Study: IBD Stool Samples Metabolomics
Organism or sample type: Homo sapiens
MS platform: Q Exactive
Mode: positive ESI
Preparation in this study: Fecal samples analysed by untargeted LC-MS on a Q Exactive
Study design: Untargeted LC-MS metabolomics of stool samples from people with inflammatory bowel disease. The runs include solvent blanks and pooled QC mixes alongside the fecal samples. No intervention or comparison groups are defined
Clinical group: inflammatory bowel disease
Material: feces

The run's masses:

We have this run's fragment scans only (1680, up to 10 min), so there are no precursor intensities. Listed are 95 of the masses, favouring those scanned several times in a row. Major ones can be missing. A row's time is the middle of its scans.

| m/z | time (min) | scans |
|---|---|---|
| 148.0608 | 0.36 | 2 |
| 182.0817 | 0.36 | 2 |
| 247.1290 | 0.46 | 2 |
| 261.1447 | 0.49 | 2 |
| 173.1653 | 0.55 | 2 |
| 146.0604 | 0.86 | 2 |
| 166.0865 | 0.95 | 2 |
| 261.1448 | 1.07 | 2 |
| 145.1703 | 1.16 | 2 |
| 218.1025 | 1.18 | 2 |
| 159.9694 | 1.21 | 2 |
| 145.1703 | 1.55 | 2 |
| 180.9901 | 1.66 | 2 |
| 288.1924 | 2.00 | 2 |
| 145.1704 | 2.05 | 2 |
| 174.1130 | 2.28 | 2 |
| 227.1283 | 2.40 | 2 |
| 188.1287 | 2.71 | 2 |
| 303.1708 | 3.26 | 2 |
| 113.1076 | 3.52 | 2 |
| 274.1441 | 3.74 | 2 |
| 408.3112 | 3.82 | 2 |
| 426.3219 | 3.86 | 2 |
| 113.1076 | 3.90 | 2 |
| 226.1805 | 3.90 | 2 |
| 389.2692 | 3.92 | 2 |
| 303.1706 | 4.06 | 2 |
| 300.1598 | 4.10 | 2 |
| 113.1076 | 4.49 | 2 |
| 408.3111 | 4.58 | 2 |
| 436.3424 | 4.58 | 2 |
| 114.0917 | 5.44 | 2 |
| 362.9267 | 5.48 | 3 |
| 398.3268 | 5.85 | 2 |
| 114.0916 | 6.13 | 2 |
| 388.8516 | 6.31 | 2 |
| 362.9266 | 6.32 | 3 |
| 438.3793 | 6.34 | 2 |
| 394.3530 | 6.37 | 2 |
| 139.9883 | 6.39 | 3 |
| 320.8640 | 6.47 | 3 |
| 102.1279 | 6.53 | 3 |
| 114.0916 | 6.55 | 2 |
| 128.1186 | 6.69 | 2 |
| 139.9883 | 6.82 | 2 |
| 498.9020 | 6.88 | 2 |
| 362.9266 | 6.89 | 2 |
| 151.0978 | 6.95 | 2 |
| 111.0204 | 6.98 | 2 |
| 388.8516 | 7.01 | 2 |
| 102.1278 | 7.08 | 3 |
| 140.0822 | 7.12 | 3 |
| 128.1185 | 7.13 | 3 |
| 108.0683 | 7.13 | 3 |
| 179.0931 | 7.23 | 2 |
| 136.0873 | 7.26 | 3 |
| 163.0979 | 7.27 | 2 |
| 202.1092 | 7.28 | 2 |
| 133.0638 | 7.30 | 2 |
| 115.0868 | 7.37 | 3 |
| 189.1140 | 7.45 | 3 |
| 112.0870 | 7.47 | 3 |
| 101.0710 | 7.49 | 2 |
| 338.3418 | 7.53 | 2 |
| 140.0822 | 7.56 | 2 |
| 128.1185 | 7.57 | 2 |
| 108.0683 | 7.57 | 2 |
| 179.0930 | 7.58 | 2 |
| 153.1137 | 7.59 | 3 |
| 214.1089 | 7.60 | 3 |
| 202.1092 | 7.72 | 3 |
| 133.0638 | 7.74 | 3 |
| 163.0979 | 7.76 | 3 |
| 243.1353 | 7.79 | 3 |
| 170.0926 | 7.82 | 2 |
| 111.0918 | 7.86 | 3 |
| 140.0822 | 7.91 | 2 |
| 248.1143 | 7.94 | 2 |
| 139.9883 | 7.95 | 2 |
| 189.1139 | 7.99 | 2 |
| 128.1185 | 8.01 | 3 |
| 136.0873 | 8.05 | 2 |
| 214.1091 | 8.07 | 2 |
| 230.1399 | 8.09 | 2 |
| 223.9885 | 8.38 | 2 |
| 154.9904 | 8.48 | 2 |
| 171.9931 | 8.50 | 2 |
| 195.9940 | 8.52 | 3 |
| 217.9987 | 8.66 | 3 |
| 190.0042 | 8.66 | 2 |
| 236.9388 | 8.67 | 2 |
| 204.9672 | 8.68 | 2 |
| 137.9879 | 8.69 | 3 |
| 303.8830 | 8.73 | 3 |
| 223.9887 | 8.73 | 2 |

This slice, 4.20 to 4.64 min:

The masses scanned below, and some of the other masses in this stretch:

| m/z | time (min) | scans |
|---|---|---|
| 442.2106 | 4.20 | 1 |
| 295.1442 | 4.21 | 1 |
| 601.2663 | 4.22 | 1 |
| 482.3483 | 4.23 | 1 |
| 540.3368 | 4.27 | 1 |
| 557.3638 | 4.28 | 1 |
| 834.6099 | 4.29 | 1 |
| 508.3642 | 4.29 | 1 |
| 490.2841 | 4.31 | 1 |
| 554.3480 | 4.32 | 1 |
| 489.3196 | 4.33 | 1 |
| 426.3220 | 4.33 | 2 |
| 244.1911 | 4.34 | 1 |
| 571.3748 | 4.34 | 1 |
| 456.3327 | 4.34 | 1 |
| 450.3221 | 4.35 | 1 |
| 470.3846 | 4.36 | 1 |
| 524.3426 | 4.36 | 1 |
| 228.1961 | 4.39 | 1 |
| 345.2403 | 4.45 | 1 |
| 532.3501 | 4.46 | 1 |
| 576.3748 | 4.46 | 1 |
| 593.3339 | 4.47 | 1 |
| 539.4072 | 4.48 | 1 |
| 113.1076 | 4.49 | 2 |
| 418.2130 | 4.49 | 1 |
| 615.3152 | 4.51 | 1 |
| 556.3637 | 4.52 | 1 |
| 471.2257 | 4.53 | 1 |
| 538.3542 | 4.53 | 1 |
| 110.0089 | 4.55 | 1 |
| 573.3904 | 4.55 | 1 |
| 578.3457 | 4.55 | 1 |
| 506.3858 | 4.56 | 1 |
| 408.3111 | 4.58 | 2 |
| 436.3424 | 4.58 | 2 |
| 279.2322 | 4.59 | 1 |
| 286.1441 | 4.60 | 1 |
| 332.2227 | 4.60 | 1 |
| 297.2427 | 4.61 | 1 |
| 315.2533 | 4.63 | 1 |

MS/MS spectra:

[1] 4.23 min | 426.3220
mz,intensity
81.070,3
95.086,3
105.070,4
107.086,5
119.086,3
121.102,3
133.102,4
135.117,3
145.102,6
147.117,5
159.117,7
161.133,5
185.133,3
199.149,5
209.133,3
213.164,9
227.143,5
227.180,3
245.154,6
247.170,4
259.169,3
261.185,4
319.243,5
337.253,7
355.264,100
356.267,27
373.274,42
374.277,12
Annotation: C24H40O5, seen as [M+NH4]+. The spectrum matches cholic acid, CC(CCC(=O)O)C1CCC2C3C(O)CC4CC(O)CCC4(C)C3CC(O)C12C (MSI level 2). No standard was run, so an isomer is possible. Class: Lipids and lipid-like molecules / Steroids and steroid derivatives.
Fragment ions: 81.070 C6H9+; 95.086 C7H11+; 105.070 C8H9+; 107.086 C8H11+; 119.086 C9H11+; 121.102 C9H13+; 133.102 C10H13+; 135.117 C10H15+; 145.102 C11H13+; 147.117 C11H15+; 159.117 C12H15+; 161.133 C12H17+; 185.133 C14H17+; 199.149 C15H19+; 209.133 C16H17+; 213.164 C16H21+; 227.143 C16H19O+; 227.180 C17H23+; 337.253 C24H33O+; 355.264 C24H35O2+; 373.274 C24H37O3+ (loss of 2 H2O + NH3)

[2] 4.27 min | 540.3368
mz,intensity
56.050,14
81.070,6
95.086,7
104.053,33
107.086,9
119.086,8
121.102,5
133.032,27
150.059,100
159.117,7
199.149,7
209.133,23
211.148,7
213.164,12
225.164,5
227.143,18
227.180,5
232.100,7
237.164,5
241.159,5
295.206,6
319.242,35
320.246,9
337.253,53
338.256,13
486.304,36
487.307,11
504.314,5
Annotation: Ion C29H50NO6S+, likely [M+H]+ of C29H49NO6S; structure open. Likely class: Steroids and steroid derivatives.
Fragment ions: 56.050 C3H6N+; 81.070 C6H9+; 95.086 C7H11+; 104.053 C4H10NS+; 107.086 C8H11+; 119.086 C9H11+; 121.102 C9H13+; 133.032 C5H9O2S+; 150.059 C5H12NO2S+; 159.117 C12H15+; 199.149 C15H19+; 209.133 C16H17+; 211.148 C16H19+; 213.164 C16H21+; 225.164 C17H21+; 227.143 C16H19O+; 227.180 C17H23+; 232.100 C10H18NO3S+; 237.164 C18H21+; 241.159 C17H21O+; 295.206 C21H27O+; 486.304 C29H44NO3S+ (loss of 3 H2O); 504.314 C29H46NO4S+ (loss of 2 H2O)

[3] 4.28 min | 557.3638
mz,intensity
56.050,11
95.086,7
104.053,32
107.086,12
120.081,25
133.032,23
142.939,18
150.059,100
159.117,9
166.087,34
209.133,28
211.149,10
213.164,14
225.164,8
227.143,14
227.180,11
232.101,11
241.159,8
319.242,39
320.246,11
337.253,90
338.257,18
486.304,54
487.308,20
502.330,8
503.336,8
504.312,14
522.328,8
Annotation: Elutes with scan 2, and the two masses fit one molecule, C29H49NO6S, as [M+H]+ there and [M+NH4]+ here. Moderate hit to Met-CA, C12C(O)CC3CC(O)CCC3(C)C1CC(O)C1(C)C(C(C)CCC(=O)NC(CCSC)C(=O)O)CCC21; C29H49NO6S as [M+NH4]+. The formula is firmer than the structure.
Fragment ions: 95.086 C7H11+; 104.053 C4H10NS+; 107.086 C8H11+; 133.032 C5H9O2S+; 150.059 C5H12NO2S+; 159.117 C12H15+; 211.149 C16H19+; 213.164 C16H21+; 225.164 C17H21+; 227.143 C16H19O+; 227.180 C17H23+; 232.101 C10H18NO3S+; 241.159 C17H21O+; 319.242 C16H35N2O2S+; 337.253 C16H37N2O3S+; 486.304 C29H44NO3S+; 522.328 C29H48NO5S+ (loss of H2O + NH3)

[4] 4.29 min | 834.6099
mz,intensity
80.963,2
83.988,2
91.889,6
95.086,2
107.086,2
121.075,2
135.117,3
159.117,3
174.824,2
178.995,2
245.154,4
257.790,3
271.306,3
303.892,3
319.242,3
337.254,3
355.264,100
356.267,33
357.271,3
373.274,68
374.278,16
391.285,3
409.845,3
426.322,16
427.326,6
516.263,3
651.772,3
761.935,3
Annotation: Comes out with scan 1, and the two masses fit one molecule, C24H40O5, as [M+NH4]+ there and [2M+NH4]+ here. So this ion is probably C48H84NO10+.
Fragment ions: 355.264 C24H35O2+; 373.274 C24H37O3+; 426.322 C24H44NO5+

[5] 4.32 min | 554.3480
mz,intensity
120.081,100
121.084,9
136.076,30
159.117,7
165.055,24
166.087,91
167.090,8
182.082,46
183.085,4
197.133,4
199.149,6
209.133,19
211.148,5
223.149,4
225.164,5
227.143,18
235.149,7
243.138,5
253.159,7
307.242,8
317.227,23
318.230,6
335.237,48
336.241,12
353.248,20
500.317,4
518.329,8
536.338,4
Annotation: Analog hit: Phe-gMCA | CC(CCC(=O)NC(Cc1ccccc1)C(=O)O)C1CCC2C3C(O)C(O)C4CC(O)CCC4(C)C3CCC12C | [M+H]+ | delta -2.0157 | -H2. So [M+H]+ of C33H47NO6. The link is tentative.
Fragment ions: 120.081 C8H10N+; 159.117 C12H15+; 166.087 C9H12NO2+; 197.133 C15H17+; 199.149 C15H19+; 209.133 C16H17+; 211.148 C16H19+; 223.149 C17H19+; 225.164 C17H21+; 227.143 C16H19O+; 235.149 C18H19+; 253.159 C18H21O+; 307.242 C23H31+; 317.227 C24H29+; 335.237 C24H31O+; 353.248 C24H33O2+; 500.317 C33H42NO3+ (loss of 3 H2O); 518.329 C33H44NO4+ (loss of 2 H2O)

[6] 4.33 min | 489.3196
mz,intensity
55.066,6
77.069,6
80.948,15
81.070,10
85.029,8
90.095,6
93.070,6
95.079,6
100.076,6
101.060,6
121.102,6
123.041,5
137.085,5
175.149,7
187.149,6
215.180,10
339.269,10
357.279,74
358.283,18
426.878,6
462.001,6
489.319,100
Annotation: Ion C27H46NaO6+, likely [M+Na]+ of C27H46O6; structure open. This ion alone may not settle the call.
Fragment ions: 81.070 C6H9+; 85.029 C4H5O2+; 93.070 C7H9+; 101.060 C5H9O2+; 121.102 C9H13+; 123.041 C5H8NaO2+; 175.149 C13H19+; 187.149 C14H19+; 215.180 C16H23+; 339.269 C24H35O+; 357.279 C24H37O2+; 489.319 C27H46NaO6+ (precursor)

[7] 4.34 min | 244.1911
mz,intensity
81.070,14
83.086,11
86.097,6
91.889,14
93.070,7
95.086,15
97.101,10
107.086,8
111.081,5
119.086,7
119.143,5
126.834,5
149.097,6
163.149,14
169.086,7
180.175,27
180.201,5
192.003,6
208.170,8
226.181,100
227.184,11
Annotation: Ion C13H26NO3+, likely [M+H]+ of C13H25NO3; structure open. Likely class: Fatty Acyls.
Fragment ions: 81.070 C6H9+; 83.086 C6H11+; 86.097 C5H12N+; 93.070 C7H9+; 95.086 C7H11+; 97.101 C7H13+; 107.086 C8H11+; 111.081 C7H11O+; 119.086 C9H11+; 149.097 C10H13O+; 163.149 C12H19+; 180.175 C12H22N+ (loss of CH2O2 + H2O); 208.170 C13H22NO+ (loss of 2 H2O); 226.181 C13H24NO2+ (loss of H2O)
Chance of each structure for C13H25NO3 [M+H]+: 13-amino-13-oxotridecanoic acid, NC(=O)CCCCCCCCCCCC(=O)O (in silico), p=0.21; something else, p=0.79

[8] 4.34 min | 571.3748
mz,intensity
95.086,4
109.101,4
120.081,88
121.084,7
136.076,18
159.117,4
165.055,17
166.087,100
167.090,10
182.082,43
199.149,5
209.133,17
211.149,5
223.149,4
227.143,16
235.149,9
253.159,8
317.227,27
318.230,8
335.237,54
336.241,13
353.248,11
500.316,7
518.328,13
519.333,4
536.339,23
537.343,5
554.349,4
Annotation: Comes out with scan 5, and the two masses fit one molecule, C33H47NO6, as [M+H]+ there and [M+NH4]+ here. That would make the ion C33H51N2O6+.
Fragment ions: 95.086 C7H11+; 120.081 C8H10N+; 136.076 C8H10NO+; 159.117 C12H15+; 165.055 C9H9O3+; 166.087 C9H12NO2+; 182.082 C9H12NO3+; 199.149 C15H19+; 209.133 C16H17+; 211.149 C16H19+; 223.149 C17H19+; 227.143 C16H19O+; 235.149 C18H19+; 253.159 C18H21O+; 317.227 C24H29+; 335.237 C24H31O+; 353.248 C24H33O2+; 500.316 C33H42NO3+; 518.328 C33H44NO4+ (loss of 2 H2O + NH3); 536.339 C33H46NO5+ (loss of H2O + NH3); 554.349 C33H48NO6+ (loss of NH3)
Chance of each structure for C33H47NO6 [M+NH4]+: CC(CCC(=O)NC(Cc1ccccc1)C(=O)O)C1CCC2C3C(=O)CC4CC(O)CCC4(C)C3CC(O)C12C (in silico), p=0.11; 7-oxotyrosinolithocholic acid, CC(CCC(=O)NC(Cc1ccc(O)cc1)C(=O)O)C1CCC2C3C(=O)CC4CC(O)CCC4(C)C3CCC12C, p=0.05; something else, p=0.84

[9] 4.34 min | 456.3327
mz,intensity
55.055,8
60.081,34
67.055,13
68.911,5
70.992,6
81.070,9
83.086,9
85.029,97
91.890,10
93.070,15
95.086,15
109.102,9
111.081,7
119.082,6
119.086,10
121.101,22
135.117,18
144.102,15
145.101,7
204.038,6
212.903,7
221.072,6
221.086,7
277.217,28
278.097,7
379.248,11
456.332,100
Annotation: Lipid: CAR 18:2;O2 (C25H45NO6, [M+H]+).
Fragment ions: 55.055 C4H7+; 60.081 C3H10N+; 67.055 C5H7+; 81.070 C6H9+; 83.086 C6H11+; 85.029 C4H5O2+; 93.070 C7H9+; 95.086 C7H11+; 109.102 C8H13+; 111.081 C7H11O+; 119.086 C9H11+; 121.101 C9H13+; 135.117 C10H15+; 144.102 C7H14NO2+; 145.101 C11H13+; 277.217 C18H29O2+; 379.248 C22H35O5+; 456.332 C25H46NO6+ (precursor)

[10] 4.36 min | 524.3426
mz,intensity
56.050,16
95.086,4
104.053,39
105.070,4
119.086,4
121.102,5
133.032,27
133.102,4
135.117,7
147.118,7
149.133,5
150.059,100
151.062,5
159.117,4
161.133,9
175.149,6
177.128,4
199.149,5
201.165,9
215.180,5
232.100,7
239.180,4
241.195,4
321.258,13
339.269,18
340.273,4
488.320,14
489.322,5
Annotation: Ion C29H50NO5S+, likely [M+H]+ of C29H49NO5S; structure open. Likely class: Steroids and steroid derivatives.
Fragment ions: 56.050 C3H6N+; 104.053 C4H10NS+; 121.102 C9H13+; 133.032 C5H9O2S+; 133.102 C10H13+; 135.117 C10H15+; 147.118 C11H15+; 149.133 C11H17+; 150.059 C5H12NO2S+; 159.117 C12H15+; 161.133 C12H17+; 175.149 C13H19+; 199.149 C15H19+; 201.165 C15H21+; 215.180 C16H23+; 232.100 C10H18NO3S+; 241.195 C18H25+; 339.269 C24H35O+; 488.320 C29H46NO3S+ (loss of 2 H2O)
Chance of each structure for C29H49NO5S [M+H]+: Met-DCA, CSCCC(NC(=O)CCC(C)C1CCC2C3CCC4CC(O)CCC4(C)C3CC(O)C12C)C(=O)O, p=0.22; something else, p=0.78

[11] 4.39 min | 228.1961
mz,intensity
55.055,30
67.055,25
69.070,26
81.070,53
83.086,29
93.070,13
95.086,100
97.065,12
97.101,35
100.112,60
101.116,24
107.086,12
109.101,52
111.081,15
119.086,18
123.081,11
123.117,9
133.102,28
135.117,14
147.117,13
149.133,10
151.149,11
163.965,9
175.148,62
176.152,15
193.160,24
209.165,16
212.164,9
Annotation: The ion is C13H26NO2+.
Fragment ions: 55.055 C4H7+; 67.055 C5H7+; 69.070 C5H9+; 81.070 C6H9+; 83.086 C6H11+; 93.070 C7H9+; 95.086 C7H11+; 97.065 C6H9O+; 97.101 C7H13+; 100.112 C6H14N+; 107.086 C8H11+; 109.101 C8H13+; 111.081 C7H11O+; 119.086 C9H11+; 123.081 C8H11O+; 123.117 C9H15+; 133.102 C10H13+; 135.117 C10H15+; 147.117 C11H15+; 149.133 C11H17+; 151.149 C11H19+ (loss of C2H7NO2); 175.148 C13H19+ (loss of 2 H2O + NH3); 193.160 C13H21O+ (loss of H2O + NH3); 212.164 C12H22NO2+ (loss of CH4)

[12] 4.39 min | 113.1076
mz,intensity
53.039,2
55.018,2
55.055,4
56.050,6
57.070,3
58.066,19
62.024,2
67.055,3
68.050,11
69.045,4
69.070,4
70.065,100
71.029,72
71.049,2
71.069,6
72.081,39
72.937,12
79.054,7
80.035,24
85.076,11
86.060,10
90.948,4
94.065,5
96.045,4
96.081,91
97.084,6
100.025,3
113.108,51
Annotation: The ion is C6H13N2+.
Fragment ions: 55.055 C4H7+ (loss of C2H6N2); 56.050 C3H6N+ (loss of C3H7N); 58.066 C3H8N+ (loss of C3H5N); 68.050 C4H6N+ (loss of C2H7N); 69.045 C3H5N2+ (loss of C3H8); 70.065 C4H8N+ (loss of C2H5N); 72.081 C4H10N+ (loss of C2H3N); 85.076 C4H9N2+ (loss of C2H4); 96.081 C6H10N+ (loss of NH3); 113.108 C6H13N2+ (precursor)

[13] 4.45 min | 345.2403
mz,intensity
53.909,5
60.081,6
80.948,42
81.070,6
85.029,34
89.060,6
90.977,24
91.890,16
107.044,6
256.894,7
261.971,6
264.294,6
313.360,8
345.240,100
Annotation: Fragments with one fitting formula: 89.060 C4H9O2+, 85.029 C4H5O2+, 81.070 C6H9+, 60.081 C3H10N+. Often a marker: 85.029 (the acylcarnitine marker); isomers are possible.

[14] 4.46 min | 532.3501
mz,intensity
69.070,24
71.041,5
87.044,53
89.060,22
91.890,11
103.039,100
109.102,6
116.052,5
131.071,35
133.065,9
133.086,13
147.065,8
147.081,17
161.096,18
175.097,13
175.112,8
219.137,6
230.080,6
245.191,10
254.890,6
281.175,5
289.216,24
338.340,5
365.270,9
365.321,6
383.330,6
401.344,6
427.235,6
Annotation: Ion C27H50NO9+, likely [M+NH4]+ of C27H46O9; structure open.
Fragment ions: 69.070 C5H9+; 87.044 C4H7O2+; 89.060 C4H9O2+; 103.039 C4H7O3+; 109.102 C8H13+; 131.071 C6H11O3+; 133.065 C9H9O+; 133.086 C6H13O3+; 147.065 C6H11O4+; 147.081 C10H11O+; 161.096 C11H13O+; 175.097 C8H15O4+; 175.112 C12H15O+; 245.191 C17H25O+; 281.175 C16H25O4+; 289.216 C19H29O2+; 365.270 C22H37O4+

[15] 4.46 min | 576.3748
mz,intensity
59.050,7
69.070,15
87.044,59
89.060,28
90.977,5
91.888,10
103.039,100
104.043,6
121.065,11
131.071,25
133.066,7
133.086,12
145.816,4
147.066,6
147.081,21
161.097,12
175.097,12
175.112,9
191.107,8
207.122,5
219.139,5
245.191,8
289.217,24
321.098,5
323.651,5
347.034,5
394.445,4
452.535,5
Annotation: Ion C29H54NO10+, likely [M+NH4]+ of C29H50O10; structure open.
Fragment ions: 59.050 C3H7O+; 69.070 C5H9+; 87.044 C4H7O2+; 89.060 C4H9O2+; 103.039 C4H7O3+; 121.065 C8H9O+; 131.071 C6H11O3+; 133.066 C9H9O+; 133.086 C6H13O3+; 147.066 C6H11O4+; 147.081 C10H11O+; 161.097 C11H13O+; 175.097 C8H15O4+; 175.112 C12H15O+; 191.107 C12H15O2+; 207.122 C9H19O5+; 219.139 C14H19O2+; 245.191 C17H25O+; 289.217 C19H29O2+

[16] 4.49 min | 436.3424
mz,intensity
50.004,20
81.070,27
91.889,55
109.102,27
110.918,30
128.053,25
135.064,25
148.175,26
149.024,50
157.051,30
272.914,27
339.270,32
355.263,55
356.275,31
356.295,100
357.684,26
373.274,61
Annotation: The ion is C26H46NO4+.
Fragment ions: 81.070 C6H9+; 109.102 C8H13+; 149.024 C8H5O3+; 339.270 C24H35O+; 355.263 C24H35O2+; 356.295 C24H38NO+; 373.274 C24H37O3+

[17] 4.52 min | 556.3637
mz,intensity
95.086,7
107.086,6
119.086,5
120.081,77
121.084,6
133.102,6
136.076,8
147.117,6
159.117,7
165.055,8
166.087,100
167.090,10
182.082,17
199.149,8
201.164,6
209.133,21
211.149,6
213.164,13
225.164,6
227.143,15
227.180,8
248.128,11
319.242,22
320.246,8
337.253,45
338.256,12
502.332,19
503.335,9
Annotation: Putatively Phe-CA (C33H49NO6, [M+H]+): CC(CCC(=O)NC(Cc1ccccc1)C(=O)O)C1CCC2C3C(O)CC4CC(O)CCC4(C)C3CC(O)C12C.
Fragment ions: 95.086 C7H11+; 107.086 C8H11+; 119.086 C9H11+; 120.081 C8H10N+ phenylalanine immonium; 133.102 C10H13+; 147.117 C11H15+; 159.117 C12H15+; 166.087 C9H12NO2+ from *NC(Cc1ccccc1)C(=O)O; 199.149 C15H19+; 201.164 C15H21+; 209.133 C16H17+; 211.149 C16H19+; 213.164 C16H21+; 225.164 C17H21+; 227.143 C16H19O+; 227.180 C17H23+; 248.128 C14H18NO3+ from *C(C)CCC(=O)NC(Cc1ccccc1)C(=O)O; 319.242 C24H31+; 337.253 C24H33O+; 502.332 C33H44NO3+ (loss of 3 H2O)

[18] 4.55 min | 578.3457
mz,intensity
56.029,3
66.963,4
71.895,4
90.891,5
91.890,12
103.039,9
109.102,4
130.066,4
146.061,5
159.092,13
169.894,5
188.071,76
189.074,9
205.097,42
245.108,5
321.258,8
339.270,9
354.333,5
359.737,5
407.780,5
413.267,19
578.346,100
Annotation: Appears at about the same time as scan 17, and the two masses fit one molecule, C33H49NO6, as [M+H]+ there and [M+Na]+ here. So this ion is probably C33H49NNaO6+.
Fragment ions: 103.039 C4H7O3+; 109.102 C8H13+; 130.066 C9H8N+; 146.061 C9H8NO+; 188.071 C11H10NO2+; 321.258 C24H33+; 339.270 C24H35O+; 413.267 C24H38NaO4+; 578.346 C33H49NNaO6+ (precursor)

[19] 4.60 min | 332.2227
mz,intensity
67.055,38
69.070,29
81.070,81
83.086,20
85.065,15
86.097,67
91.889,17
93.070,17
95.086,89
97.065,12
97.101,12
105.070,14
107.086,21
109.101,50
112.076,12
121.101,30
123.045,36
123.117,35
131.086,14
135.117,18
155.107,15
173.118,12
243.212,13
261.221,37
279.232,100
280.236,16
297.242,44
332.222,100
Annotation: The ion is C20H30NO3+.
Fragment ions: 67.055 C5H7+; 69.070 C5H9+; 81.070 C6H9+; 83.086 C6H11+; 85.065 C5H9O+; 86.097 C5H12N+; 93.070 C7H9+; 95.086 C7H11+; 97.065 C6H9O+; 97.101 C7H13+; 105.070 C8H9+; 107.086 C8H11+; 109.101 C8H13+; 112.076 C6H10NO+; 121.101 C9H13+; 123.045 C7H7O2+; 123.117 C9H15+; 131.086 C10H11+; 135.117 C10H15+; 155.107 C9H15O2+; 173.118 C9H17O3+; 243.212 C18H27+ (loss of C2H3NO3); 261.221 C18H29O+ (loss of C2HNO2); 332.222 C20H30NO3+ (precursor)

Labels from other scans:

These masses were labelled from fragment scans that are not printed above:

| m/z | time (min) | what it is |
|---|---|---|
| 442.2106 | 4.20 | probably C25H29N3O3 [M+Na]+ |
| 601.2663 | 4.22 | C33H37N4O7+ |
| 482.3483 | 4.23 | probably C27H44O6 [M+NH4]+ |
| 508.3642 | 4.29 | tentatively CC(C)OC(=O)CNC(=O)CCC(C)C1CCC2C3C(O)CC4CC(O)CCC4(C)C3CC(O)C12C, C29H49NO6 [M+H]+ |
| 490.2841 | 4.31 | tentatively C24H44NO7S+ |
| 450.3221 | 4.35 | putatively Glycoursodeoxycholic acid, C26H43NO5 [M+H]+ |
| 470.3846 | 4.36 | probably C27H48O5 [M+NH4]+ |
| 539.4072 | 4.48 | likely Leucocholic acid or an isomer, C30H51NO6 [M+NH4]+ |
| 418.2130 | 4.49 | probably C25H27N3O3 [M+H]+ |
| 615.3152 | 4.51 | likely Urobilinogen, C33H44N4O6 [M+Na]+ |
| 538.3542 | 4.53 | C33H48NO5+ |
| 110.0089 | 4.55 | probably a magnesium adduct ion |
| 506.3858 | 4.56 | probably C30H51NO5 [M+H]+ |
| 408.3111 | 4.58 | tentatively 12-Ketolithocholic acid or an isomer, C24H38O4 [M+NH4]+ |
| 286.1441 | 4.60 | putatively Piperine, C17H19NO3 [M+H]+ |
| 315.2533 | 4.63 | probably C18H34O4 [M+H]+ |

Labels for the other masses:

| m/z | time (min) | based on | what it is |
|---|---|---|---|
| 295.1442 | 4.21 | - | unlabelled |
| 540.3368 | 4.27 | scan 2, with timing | probably [M+H]+ of the molecule that gives 557.3638 (tentatively Met-CA or an isomer) |
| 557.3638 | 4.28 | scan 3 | tentatively Met-CA or an isomer, C29H49NO6S [M+NH4]+ |
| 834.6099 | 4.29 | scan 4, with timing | probably [2M+NH4]+ of the molecule that gives 426.3220 (putatively cholic acid) |
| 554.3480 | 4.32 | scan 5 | probably C33H47NO6 [M+H]+ |
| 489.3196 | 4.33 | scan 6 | probably C27H46O6 [M+Na]+ |
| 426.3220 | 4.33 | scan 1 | putatively cholic acid, C24H40O5 [M+NH4]+ |
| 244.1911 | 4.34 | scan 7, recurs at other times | probably C13H25NO3 [M+H]+ (perhaps background, or a peak's tail) |
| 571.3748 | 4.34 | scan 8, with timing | probably [M+NH4]+ of the molecule that gives 554.3480 (C33H47NO6) |
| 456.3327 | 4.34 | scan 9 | CAR 18:2;O2, C25H45NO6 [M+H]+ |
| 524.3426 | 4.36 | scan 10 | probably C29H49NO5S [M+H]+ |
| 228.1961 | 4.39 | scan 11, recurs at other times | C13H26NO2+ (perhaps background, or a peak's tail) |
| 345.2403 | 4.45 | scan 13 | unlabelled |
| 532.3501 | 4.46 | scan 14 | probably C27H46O9 [M+NH4]+ |
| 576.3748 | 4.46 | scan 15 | probably C29H50O10 [M+NH4]+ |
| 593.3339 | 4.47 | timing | probably [M+H]+ of the molecule that gives 615.3152 (likely Urobilinogen) |
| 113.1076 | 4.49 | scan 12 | C6H13N2+ |
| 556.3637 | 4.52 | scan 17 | putatively Phe-CA, C33H49NO6 [M+H]+ |
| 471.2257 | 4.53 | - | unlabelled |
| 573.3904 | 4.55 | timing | probably [M+NH4]+ of the molecule that gives 556.3637 (putatively Phe-CA) |
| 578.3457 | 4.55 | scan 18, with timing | probably [M+Na]+ of the molecule that gives 556.3637 (putatively Phe-CA) |
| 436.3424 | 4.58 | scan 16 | C26H46NO4+ |
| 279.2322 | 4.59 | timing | probably [M+H-2H2O]+ of the molecule that gives 315.2533 (C18H34O4) |
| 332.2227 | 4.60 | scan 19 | C20H30NO3+ |
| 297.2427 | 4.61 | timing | probably [M+H-H2O]+ of the molecule that gives 315.2533 (C18H34O4) |

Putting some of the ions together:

- At 4.28 min, 2 masses probably come from one molecule, tentatively Met-CA or an isomer (C29H49NO6S): 557.3638 [M+NH4]+ and 540.3368 [M+H]+.
- At 4.32 min, 2 masses probably come from one molecule, C33H47NO6: 554.3480 [M+H]+ and 571.3748 [M+NH4]+.
- At 4.33 min, 2 masses probably come from one molecule, putatively cholic acid (C24H40O5): 426.3220 [M+NH4]+ and 834.6099 [2M+NH4]+.
- At 4.51 min, 2 masses probably come from one molecule, likely Urobilinogen (C33H44N4O6): 615.3152 [M+Na]+ and 593.3339 [M+H]+.
- At 4.52 min, 3 masses probably come from one molecule, putatively Phe-CA (C33H49NO6): 556.3637 [M+H]+, 578.3457 [M+Na]+ and 573.3904 [M+NH4]+.
- At 4.63 min, 3 masses probably come from one molecule, C18H34O4: 315.2533 [M+H]+, 297.2427 [M+H-H2O]+ and 279.2322 [M+H-2H2O]+.